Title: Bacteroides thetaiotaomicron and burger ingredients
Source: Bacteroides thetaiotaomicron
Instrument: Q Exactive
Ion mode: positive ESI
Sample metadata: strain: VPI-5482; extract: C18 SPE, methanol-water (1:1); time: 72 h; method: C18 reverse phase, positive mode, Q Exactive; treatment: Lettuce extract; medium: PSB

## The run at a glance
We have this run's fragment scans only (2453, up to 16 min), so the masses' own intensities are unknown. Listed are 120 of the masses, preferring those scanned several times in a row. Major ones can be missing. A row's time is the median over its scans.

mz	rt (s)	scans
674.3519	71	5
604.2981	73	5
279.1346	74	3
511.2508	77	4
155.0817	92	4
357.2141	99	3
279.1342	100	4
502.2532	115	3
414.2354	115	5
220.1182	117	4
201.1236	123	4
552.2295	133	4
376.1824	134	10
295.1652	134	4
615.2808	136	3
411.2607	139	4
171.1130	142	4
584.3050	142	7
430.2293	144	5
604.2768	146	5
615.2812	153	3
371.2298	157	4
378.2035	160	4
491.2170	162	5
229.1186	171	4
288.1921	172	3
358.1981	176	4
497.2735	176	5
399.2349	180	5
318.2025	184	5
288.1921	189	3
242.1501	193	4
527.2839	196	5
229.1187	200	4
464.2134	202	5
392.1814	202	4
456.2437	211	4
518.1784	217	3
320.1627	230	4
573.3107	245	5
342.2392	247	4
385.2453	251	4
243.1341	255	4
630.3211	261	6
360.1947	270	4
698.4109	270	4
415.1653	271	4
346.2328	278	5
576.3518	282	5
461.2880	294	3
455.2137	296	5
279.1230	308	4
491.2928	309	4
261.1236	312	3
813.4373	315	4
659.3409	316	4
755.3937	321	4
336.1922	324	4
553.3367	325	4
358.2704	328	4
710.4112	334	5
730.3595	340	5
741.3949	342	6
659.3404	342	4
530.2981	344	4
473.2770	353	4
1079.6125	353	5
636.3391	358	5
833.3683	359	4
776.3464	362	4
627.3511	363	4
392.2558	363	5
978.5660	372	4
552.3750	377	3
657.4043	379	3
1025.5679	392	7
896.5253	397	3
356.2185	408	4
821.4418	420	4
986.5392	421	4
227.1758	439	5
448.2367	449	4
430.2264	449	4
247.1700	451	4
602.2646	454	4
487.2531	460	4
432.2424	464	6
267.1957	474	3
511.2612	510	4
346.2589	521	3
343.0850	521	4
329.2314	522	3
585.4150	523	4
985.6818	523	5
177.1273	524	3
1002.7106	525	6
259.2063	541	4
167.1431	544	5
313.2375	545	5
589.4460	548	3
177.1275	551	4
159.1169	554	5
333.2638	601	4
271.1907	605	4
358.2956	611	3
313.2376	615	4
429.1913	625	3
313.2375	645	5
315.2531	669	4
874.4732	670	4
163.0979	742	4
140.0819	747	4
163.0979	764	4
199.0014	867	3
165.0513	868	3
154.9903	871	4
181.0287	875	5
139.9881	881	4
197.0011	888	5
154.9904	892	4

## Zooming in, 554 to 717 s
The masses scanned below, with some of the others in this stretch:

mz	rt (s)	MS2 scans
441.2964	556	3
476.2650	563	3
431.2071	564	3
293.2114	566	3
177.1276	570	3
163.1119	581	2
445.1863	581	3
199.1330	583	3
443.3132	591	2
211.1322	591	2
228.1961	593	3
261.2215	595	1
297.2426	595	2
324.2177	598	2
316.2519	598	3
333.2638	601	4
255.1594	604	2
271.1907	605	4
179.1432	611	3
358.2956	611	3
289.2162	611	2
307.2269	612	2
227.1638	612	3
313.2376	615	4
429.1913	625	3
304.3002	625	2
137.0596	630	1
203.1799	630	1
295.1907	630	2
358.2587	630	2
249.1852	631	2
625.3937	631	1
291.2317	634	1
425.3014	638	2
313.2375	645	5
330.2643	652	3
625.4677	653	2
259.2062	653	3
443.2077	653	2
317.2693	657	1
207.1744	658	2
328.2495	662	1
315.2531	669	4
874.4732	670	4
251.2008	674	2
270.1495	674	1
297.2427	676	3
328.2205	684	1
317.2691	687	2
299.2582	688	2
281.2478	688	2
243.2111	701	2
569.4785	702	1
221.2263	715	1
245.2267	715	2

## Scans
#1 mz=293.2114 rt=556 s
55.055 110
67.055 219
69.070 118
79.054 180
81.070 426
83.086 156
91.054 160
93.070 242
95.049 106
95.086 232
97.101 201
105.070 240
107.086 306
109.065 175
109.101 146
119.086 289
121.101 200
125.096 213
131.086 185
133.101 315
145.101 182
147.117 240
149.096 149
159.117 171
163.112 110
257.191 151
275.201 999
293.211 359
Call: The ion is C18H29O3+. Likely class: Fatty Acyls. May be an in-source fragment.
Annotated peaks: 293.211 C18H29O3+ (precursor); 275.201 C18H27O2+ (loss of H2O); 257.191 C18H25O+ (loss of 2 H2O); 163.112 C11H15O+; 159.117 C12H15+; 149.096 C10H13O+; 147.117 C11H15+; 145.101 C11H13+; 133.101 C10H13+; 131.086 C10H11+; 125.096 C8H13O+; 121.101 C9H13+; 119.086 C9H11+; 109.101 C8H13+; 109.065 C7H9O+; 107.086 C8H11+; 105.070 C8H9+; 97.101 C7H13+; 95.086 C7H11+; 95.049 C6H7O+; 93.070 C7H9+; 91.054 C7H7+; 83.086 C6H11+; 81.070 C6H9+; 79.054 C6H7+; 69.070 C5H9+; 67.055 C5H7+; 55.055 C4H7+

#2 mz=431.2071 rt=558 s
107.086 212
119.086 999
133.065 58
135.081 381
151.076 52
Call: Tentative composition C24H31O7+.
Annotated peaks: 151.076 C9H11O2+; 135.081 C9H11O+; 133.065 C9H9O+; 119.086 C9H11+; 107.086 C8H11+

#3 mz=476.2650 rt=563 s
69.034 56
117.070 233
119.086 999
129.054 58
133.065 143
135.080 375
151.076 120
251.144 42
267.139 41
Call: Tentative composition C26H38NO7+.
Annotated peaks: 267.139 C18H19O2+; 251.144 C18H19O+; 151.076 C9H11O2+; 135.080 C9H11O+; 133.065 C9H9O+; 129.054 C6H9O3+; 119.086 C9H11+; 117.070 C9H9+; 69.034 C4H5O+

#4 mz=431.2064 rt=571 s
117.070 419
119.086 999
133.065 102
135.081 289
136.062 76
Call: Tentative composition C24H31O7+.
Annotated peaks: 135.081 C9H11O+; 133.065 C9H9O+; 119.086 C9H11+; 117.070 C9H9+

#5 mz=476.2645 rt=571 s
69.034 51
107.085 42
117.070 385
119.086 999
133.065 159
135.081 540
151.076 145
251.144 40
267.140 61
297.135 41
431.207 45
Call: Tentative formulas, best first: C26H38NO7+, score 0.82. Under C26H38NO7+: fragments: 431.207 C24H31O7+, 297.135 C15H21O6+, 251.144 C18H19O+, 151.076 C9H11O2+, 135.081 C9H11O+, 133.065 C9H9O+, 119.086 C9H11+, 117.070 C9H9+, 107.085 C8H11+, 69.034 C4H5O+.

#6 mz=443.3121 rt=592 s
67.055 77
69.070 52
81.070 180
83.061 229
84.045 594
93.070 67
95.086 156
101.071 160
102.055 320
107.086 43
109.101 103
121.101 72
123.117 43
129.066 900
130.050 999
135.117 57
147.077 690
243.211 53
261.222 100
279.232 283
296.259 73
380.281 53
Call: C23H43N2O6+; most likely C23H42N2O6 as [M+H]+. No structure assigned.
Annotated peaks: 380.281 C22H38NO4+ (loss of CH5NO2); 296.259 C18H34NO2+; 279.232 C18H31O2+; 261.222 C18H29O+; 243.211 C18H27+; 147.077 C5H11N2O3+; 135.117 C10H15+; 130.050 C5H8NO3+; 129.066 C5H9N2O2+; 123.117 C9H15+; 121.101 C9H13+; 109.101 C8H13+; 107.086 C8H11+; 102.055 C4H8NO2+; 101.071 C4H9N2O+; 95.086 C7H11+; 93.070 C7H9+; 84.045 C4H6NO+; 83.061 C4H7N2+; 81.070 C6H9+; 69.070 C5H9+; 67.055 C5H7+

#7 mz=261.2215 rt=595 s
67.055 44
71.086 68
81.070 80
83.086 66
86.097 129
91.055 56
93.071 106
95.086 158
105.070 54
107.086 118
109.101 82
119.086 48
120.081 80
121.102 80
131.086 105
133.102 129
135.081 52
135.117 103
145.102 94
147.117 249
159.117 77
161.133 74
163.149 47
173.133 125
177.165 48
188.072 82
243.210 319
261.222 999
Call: Precursor loses H2O to 243.210. By mass alone: 173.133 C13H17+, 161.133 C12H17+, 159.117 C12H15+, 147.117 C11H15+, 135.117 C10H15+, 135.081 C9H11O+, 133.102 C10H13+, 131.086 C10H11+, 119.086 C9H11+, 109.101 C8H13+, 107.086 C8H11+, 105.070 C8H9+, 95.086 C7H11+, 91.055 C7H7+, 83.086 C6H11+, 81.070 C6H9+, 67.055 C5H7+. Often a marker: 91.055 (benzyl or tropylium); isomers are possible.

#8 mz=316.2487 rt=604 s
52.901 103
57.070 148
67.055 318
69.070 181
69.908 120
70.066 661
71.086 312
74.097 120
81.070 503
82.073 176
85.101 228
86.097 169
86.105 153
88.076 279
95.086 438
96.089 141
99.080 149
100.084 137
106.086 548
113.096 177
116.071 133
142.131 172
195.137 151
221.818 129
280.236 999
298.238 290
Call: Tentative composition C17H34NO4+. This spectrum alone may not be enough to confirm it.
Annotated peaks: 298.238 C17H32NO3+ (loss of H2O); 116.071 C5H10NO2+; 113.096 C7H13O+; 106.086 C4H12NO2+; 99.080 C6H11O+; 95.086 C7H11+; 88.076 C4H10NO+; 86.097 C5H12N+; 85.101 C6H13+; 81.070 C6H9+; 74.097 C4H12N+; 71.086 C5H11+; 70.066 C4H8N+; 69.070 C5H9+; 67.055 C5H7+; 57.070 C4H9+

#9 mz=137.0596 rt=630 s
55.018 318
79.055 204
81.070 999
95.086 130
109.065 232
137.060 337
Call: The ion is C8H9O2+.
Annotated peaks: 137.060 C8H9O2+ (precursor); 109.065 C7H9O+ (loss of CO); 81.070 C6H9+ (loss of C2O2); 79.055 C6H7+ (loss of C2H2O2); 55.018 C3H3O+ (loss of C5H6O)

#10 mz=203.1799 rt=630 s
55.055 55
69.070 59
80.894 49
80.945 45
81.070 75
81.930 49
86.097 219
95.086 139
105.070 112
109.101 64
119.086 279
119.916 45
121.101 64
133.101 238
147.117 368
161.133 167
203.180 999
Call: Precursor loses C3H6 to 161.133, C4H8 to 147.117. By mass alone: 161.133 C12H17+, 147.117 C11H15+, 133.101 C10H13+, 121.101 C9H13+, 119.086 C9H11+, 109.101 C8H13+, 105.070 C8H9+, 95.086 C7H11+, 81.070 C6H9+, 69.070 C5H9+.

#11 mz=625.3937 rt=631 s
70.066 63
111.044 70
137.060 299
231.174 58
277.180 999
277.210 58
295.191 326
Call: The ion is C34H57O10+.
Annotated peaks: 295.191 C17H27O4+; 277.180 C17H25O3+; 231.174 C16H23O+; 137.060 C8H9O2+; 111.044 C6H7O2+

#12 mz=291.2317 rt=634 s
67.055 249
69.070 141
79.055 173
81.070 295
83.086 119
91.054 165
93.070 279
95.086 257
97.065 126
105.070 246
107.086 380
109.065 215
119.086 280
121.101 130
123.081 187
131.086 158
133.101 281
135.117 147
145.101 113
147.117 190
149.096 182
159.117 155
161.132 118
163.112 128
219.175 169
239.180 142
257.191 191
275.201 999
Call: The ion is C19H31O2+. This ion alone may not settle the call.
Annotated peaks: 275.201 C18H27O2+ (loss of CH4); 257.191 C18H25O+; 239.180 C18H23+; 219.175 C15H23O+ (loss of C4H8O); 163.112 C11H15O+; 161.132 C12H17+; 159.117 C12H15+; 149.096 C10H13O+; 147.117 C11H15+; 145.101 C11H13+; 135.117 C10H15+; 133.101 C10H13+; 131.086 C10H11+; 123.081 C8H11O+; 121.101 C9H13+; 119.086 C9H11+; 109.065 C7H9O+; 107.086 C8H11+; 105.070 C8H9+; 97.065 C6H9O+; 95.086 C7H11+; 93.070 C7H9+; 91.054 C7H7+; 83.086 C6H11+; 81.070 C6H9+; 79.055 C6H7+; 69.070 C5H9+; 67.055 C5H7+

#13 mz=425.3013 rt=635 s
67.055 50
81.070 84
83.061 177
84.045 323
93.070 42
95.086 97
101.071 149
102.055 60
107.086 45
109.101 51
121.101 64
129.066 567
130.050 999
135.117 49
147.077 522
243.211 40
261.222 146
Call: C23H41N2O5+; most likely C23H40N2O5 as [M+H]+. No structure assigned.
Annotated peaks: 261.222 C18H29O+; 243.211 C18H27+; 147.077 C5H11N2O3+; 135.117 C10H15+; 130.050 C5H8NO3+; 129.066 C5H9N2O2+; 121.101 C9H13+; 109.101 C8H13+; 107.086 C8H11+; 102.055 C4H8NO2+; 101.071 C4H9N2O+; 95.086 C7H11+; 93.070 C7H9+; 84.045 C4H6NO+; 83.061 C4H7N2+; 81.070 C6H9+; 67.055 C5H7+

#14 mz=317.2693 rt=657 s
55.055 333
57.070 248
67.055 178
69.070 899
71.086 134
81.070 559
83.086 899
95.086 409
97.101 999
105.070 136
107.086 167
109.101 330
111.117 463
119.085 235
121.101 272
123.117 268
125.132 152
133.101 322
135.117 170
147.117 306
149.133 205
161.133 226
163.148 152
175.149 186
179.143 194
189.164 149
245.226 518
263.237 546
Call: [M+H]+ of C18H36O4; probably 9,10-Dihydroxystearic acid, CCCCCCCCC(O)C(O)CCCCCCCC(=O)O or a near isomer.
Annotated peaks: 263.237 C18H31O+ (loss of 3 H2O); 245.226 C18H29+; 163.148 C12H19+; 161.133 C12H17+; 149.133 C11H17+; 147.117 C11H15+; 135.117 C10H15+; 133.101 C10H13+; 125.132 C9H17+; 123.117 C9H15+; 121.101 C9H13+; 119.085 C9H11+; 111.117 C8H15+; 109.101 C8H13+; 107.086 C8H11+; 105.070 C8H9+; 97.101 C7H13+; 95.086 C7H11+; 83.086 C6H11+; 81.070 C6H9+; 71.086 C5H11+; 69.070 C5H9+; 67.055 C5H7+; 57.070 C4H9+; 55.055 C4H7+

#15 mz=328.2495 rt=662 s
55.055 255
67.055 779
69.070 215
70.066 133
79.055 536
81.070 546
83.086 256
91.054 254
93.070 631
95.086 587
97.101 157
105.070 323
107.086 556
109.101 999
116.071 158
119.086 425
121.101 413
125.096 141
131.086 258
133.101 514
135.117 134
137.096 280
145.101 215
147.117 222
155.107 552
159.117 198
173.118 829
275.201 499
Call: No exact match. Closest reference: Sterebin A, CC(=O)C=CC1C(C)(O)C(O)C(O)C2C(C)(C)CCCC21C ([M+H]+ 311.2217), shifted by +17.0265 (+H3N). That gives C18H34NO4+. The formula is firmer than the structure.
Annotated peaks: 159.117 C12H15+; 147.117 C11H15+; 145.101 C11H13+; 135.117 C10H15+; 133.101 C10H13+; 131.086 C10H11+; 125.096 C8H13O+; 121.101 C9H13+; 119.086 C9H11+; 116.071 C5H10NO2+; 109.101 C8H13+; 107.086 C8H11+; 105.070 C8H9+; 97.101 C7H13+; 95.086 C7H11+; 93.070 C7H9+; 91.054 C7H7+; 83.086 C6H11+; 81.070 C6H9+; 79.055 C6H7+; 69.070 C5H9+; 67.055 C5H7+; 55.055 C4H7+

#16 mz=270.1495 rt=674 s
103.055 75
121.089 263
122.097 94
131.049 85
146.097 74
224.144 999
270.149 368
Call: C17H20NO2+; most likely C17H19NO2 as [M+H]+. No structure assigned.
Annotated peaks: 270.149 C17H20NO2+ (precursor); 224.144 C16H18N+ (loss of CH2O2); 146.097 C10H12N+; 131.049 C9H7O+; 122.097 C8H12N+; 121.089 C8H11N+•; 103.055 C8H7+
Structure candidates for C17H19NO2 [M+H]+, most likely first: Cc1cc(C)cc(NC(Cc2ccccc2)C(=O)O)c1 (in silico): 12%; 2-(3,4-dimethylanilino)-3-phenylpropanoic acid, Cc1ccc(NC(Cc2ccccc2)C(=O)O)cc1C: 3%; 2-(2,6-dimethylanilino)-3-phenylpropanoic acid, Cc1cccc(C)c1NC(Cc1ccccc1)C(=O)O: 3%; other: 82%

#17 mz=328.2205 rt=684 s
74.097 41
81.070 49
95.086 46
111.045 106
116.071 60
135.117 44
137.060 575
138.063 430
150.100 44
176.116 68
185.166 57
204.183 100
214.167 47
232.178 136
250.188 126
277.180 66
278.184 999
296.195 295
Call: Tentative composition C18H31O5+. The selected precursor is its M+1 isotope peak.

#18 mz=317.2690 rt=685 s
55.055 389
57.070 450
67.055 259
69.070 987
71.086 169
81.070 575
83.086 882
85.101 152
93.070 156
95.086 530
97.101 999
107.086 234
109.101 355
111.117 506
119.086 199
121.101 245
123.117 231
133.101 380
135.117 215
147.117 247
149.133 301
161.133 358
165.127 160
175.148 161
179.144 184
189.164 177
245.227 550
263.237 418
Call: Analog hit: Nephromopsic acid | CCCCCCCCCCCCCC1OC(=O)C(C)C1C(=O)O | [M+CH3OH+H]+ | delta -42.0106 | -C2H2O. So [M+CH3OH+H]+ of C17H32O3. Treat the relationship as a lead only.
Annotated peaks: 263.237 C18H31O+ (loss of 3 H2O); 245.227 C18H29+; 161.133 C12H17+; 149.133 C11H17+; 147.117 C11H15+; 135.117 C10H15+; 133.101 C10H13+; 123.117 C9H15+; 121.101 C9H13+; 119.086 C9H11+; 111.117 C8H15+; 109.101 C8H13+; 107.086 C8H11+; 97.101 C7H13+; 95.086 C7H11+; 93.070 C7H9+; 83.086 C6H11+; 81.070 C6H9+; 71.086 C5H11+; 69.070 C5H9+; 67.055 C5H7+; 57.070 C4H9+; 55.055 C4H7+

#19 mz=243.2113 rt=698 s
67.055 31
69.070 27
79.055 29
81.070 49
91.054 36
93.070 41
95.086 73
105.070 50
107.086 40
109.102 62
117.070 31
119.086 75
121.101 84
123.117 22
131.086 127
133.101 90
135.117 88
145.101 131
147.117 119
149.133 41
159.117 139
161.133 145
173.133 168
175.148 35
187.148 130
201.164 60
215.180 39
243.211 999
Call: The ion is C18H27+.
Annotated peaks: 243.211 C18H27+ (precursor); 215.180 C16H23+ (loss of C2H4); 201.164 C15H21+ (loss of C3H6); 187.148 C14H19+ (loss of C4H8); 175.148 C13H19+ (loss of C5H8); 173.133 C13H17+ (loss of C5H10); 161.133 C12H17+ (loss of C6H10); 159.117 C12H15+ (loss of C6H12); 149.133 C11H17+ (loss of C7H10); 147.117 C11H15+ (loss of C7H12); 145.101 C11H13+ (loss of C7H14); 135.117 C10H15+; 133.101 C10H13+; 131.086 C10H11+; 123.117 C9H15+; 121.101 C9H13+; 119.086 C9H11+; 117.070 C9H9+; 109.102 C8H13+; 107.086 C8H11+; 105.070 C8H9+; 95.086 C7H11+; 93.070 C7H9+; 91.054 C7H7+; 81.070 C6H9+; 79.055 C6H7+; 69.070 C5H9+; 67.055 C5H7+

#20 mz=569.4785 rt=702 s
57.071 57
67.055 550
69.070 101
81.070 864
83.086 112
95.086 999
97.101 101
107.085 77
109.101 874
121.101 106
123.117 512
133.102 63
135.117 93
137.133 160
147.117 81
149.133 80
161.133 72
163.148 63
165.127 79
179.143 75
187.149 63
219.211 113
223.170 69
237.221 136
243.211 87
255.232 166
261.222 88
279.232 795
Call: Tentative composition C34H65O6+.
Annotated peaks: 279.232 C18H31O2+; 261.222 C18H29O+; 255.232 C16H31O2+; 243.211 C18H27+; 237.221 C16H29O+; 223.170 C14H23O2+; 219.211 C16H27+; 187.149 C14H19+; 179.143 C12H19O+; 165.127 C11H17O+; 163.148 C12H19+; 161.133 C12H17+; 149.133 C11H17+; 147.117 C11H15+; 137.133 C10H17+; 135.117 C10H15+; 133.102 C10H13+; 123.117 C9H15+; 121.101 C9H13+; 109.101 C8H13+; 107.085 C8H11+; 97.101 C7H13+; 95.086 C7H11+; 83.086 C6H11+; 81.070 C6H9+; 69.070 C5H9+; 67.055 C5H7+; 57.071 C4H9+

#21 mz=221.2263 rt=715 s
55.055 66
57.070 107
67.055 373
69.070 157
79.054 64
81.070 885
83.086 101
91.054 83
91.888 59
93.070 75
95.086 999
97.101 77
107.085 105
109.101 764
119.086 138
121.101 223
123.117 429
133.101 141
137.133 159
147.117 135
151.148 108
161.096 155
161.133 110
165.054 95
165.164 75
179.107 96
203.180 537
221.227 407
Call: The ion is C16H29+.
Annotated peaks: 221.227 C16H29+ (precursor); 165.164 C12H21+ (loss of C4H8); 151.148 C11H19+ (loss of C5H10); 137.133 C10H17+ (loss of C6H12); 123.117 C9H15+ (loss of C7H14); 121.101 C9H13+; 109.101 C8H13+; 107.085 C8H11+; 97.101 C7H13+; 95.086 C7H11+; 93.070 C7H9+; 83.086 C6H11+; 81.070 C6H9+; 79.054 C6H7+; 69.070 C5H9+; 67.055 C5H7+; 57.070 C4H9+; 55.055 C4H7+

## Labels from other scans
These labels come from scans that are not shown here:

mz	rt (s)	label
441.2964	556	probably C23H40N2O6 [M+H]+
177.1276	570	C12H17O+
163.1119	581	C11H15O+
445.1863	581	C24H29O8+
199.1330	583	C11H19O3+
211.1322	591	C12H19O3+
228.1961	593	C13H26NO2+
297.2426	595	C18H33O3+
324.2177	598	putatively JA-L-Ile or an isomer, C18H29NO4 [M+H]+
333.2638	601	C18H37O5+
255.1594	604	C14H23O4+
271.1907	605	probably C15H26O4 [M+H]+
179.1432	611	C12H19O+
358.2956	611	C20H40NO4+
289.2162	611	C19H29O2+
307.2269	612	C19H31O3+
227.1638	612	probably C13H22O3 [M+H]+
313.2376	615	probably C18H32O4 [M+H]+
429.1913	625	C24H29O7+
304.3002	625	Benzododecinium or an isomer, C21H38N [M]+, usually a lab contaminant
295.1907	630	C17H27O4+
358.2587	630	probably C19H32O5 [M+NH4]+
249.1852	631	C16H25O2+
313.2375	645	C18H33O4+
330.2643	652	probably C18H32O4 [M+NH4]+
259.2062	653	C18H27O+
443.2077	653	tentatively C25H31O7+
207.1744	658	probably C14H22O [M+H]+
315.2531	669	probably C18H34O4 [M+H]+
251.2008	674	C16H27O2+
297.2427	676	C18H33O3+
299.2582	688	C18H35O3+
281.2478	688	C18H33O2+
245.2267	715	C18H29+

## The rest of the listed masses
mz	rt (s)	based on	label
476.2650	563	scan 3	tentatively C26H38NO7+
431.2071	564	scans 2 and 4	tentatively C24H31O7+
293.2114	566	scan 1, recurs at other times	C18H29O3+ (perhaps background, or a peak's tail)
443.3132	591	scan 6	probably C23H42N2O6 [M+H]+
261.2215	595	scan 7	no label
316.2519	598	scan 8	tentatively C17H34NO4+
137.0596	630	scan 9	C8H9O2+
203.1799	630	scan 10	no label
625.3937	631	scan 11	C34H57O10+
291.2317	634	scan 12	probably C19H31O2+
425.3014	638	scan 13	probably C23H40N2O5 [M+H]+
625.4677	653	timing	probably [2M+H]+ of the molecule that gives 330.2643 (C18H32O4)
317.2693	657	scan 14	likely 9,10-Dihydroxystearic acid or an isomer, C18H36O4 [M+H]+
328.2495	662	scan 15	C18H34NO4+
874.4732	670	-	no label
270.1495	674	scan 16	probably C17H19NO2 [M+H]+
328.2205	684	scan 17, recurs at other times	perhaps an isotope peak of C18H31O5+ (perhaps background, or a peak's tail)
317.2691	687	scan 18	probably C17H32O3 [M+CH3OH+H]+
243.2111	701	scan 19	C18H27+
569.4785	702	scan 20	tentatively C34H65O6+
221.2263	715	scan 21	C16H29+

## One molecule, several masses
- At 652 s, 2 masses probably come from one molecule, C18H32O4: 330.2643 [M+NH4]+ and 625.4677 [2M+H]+.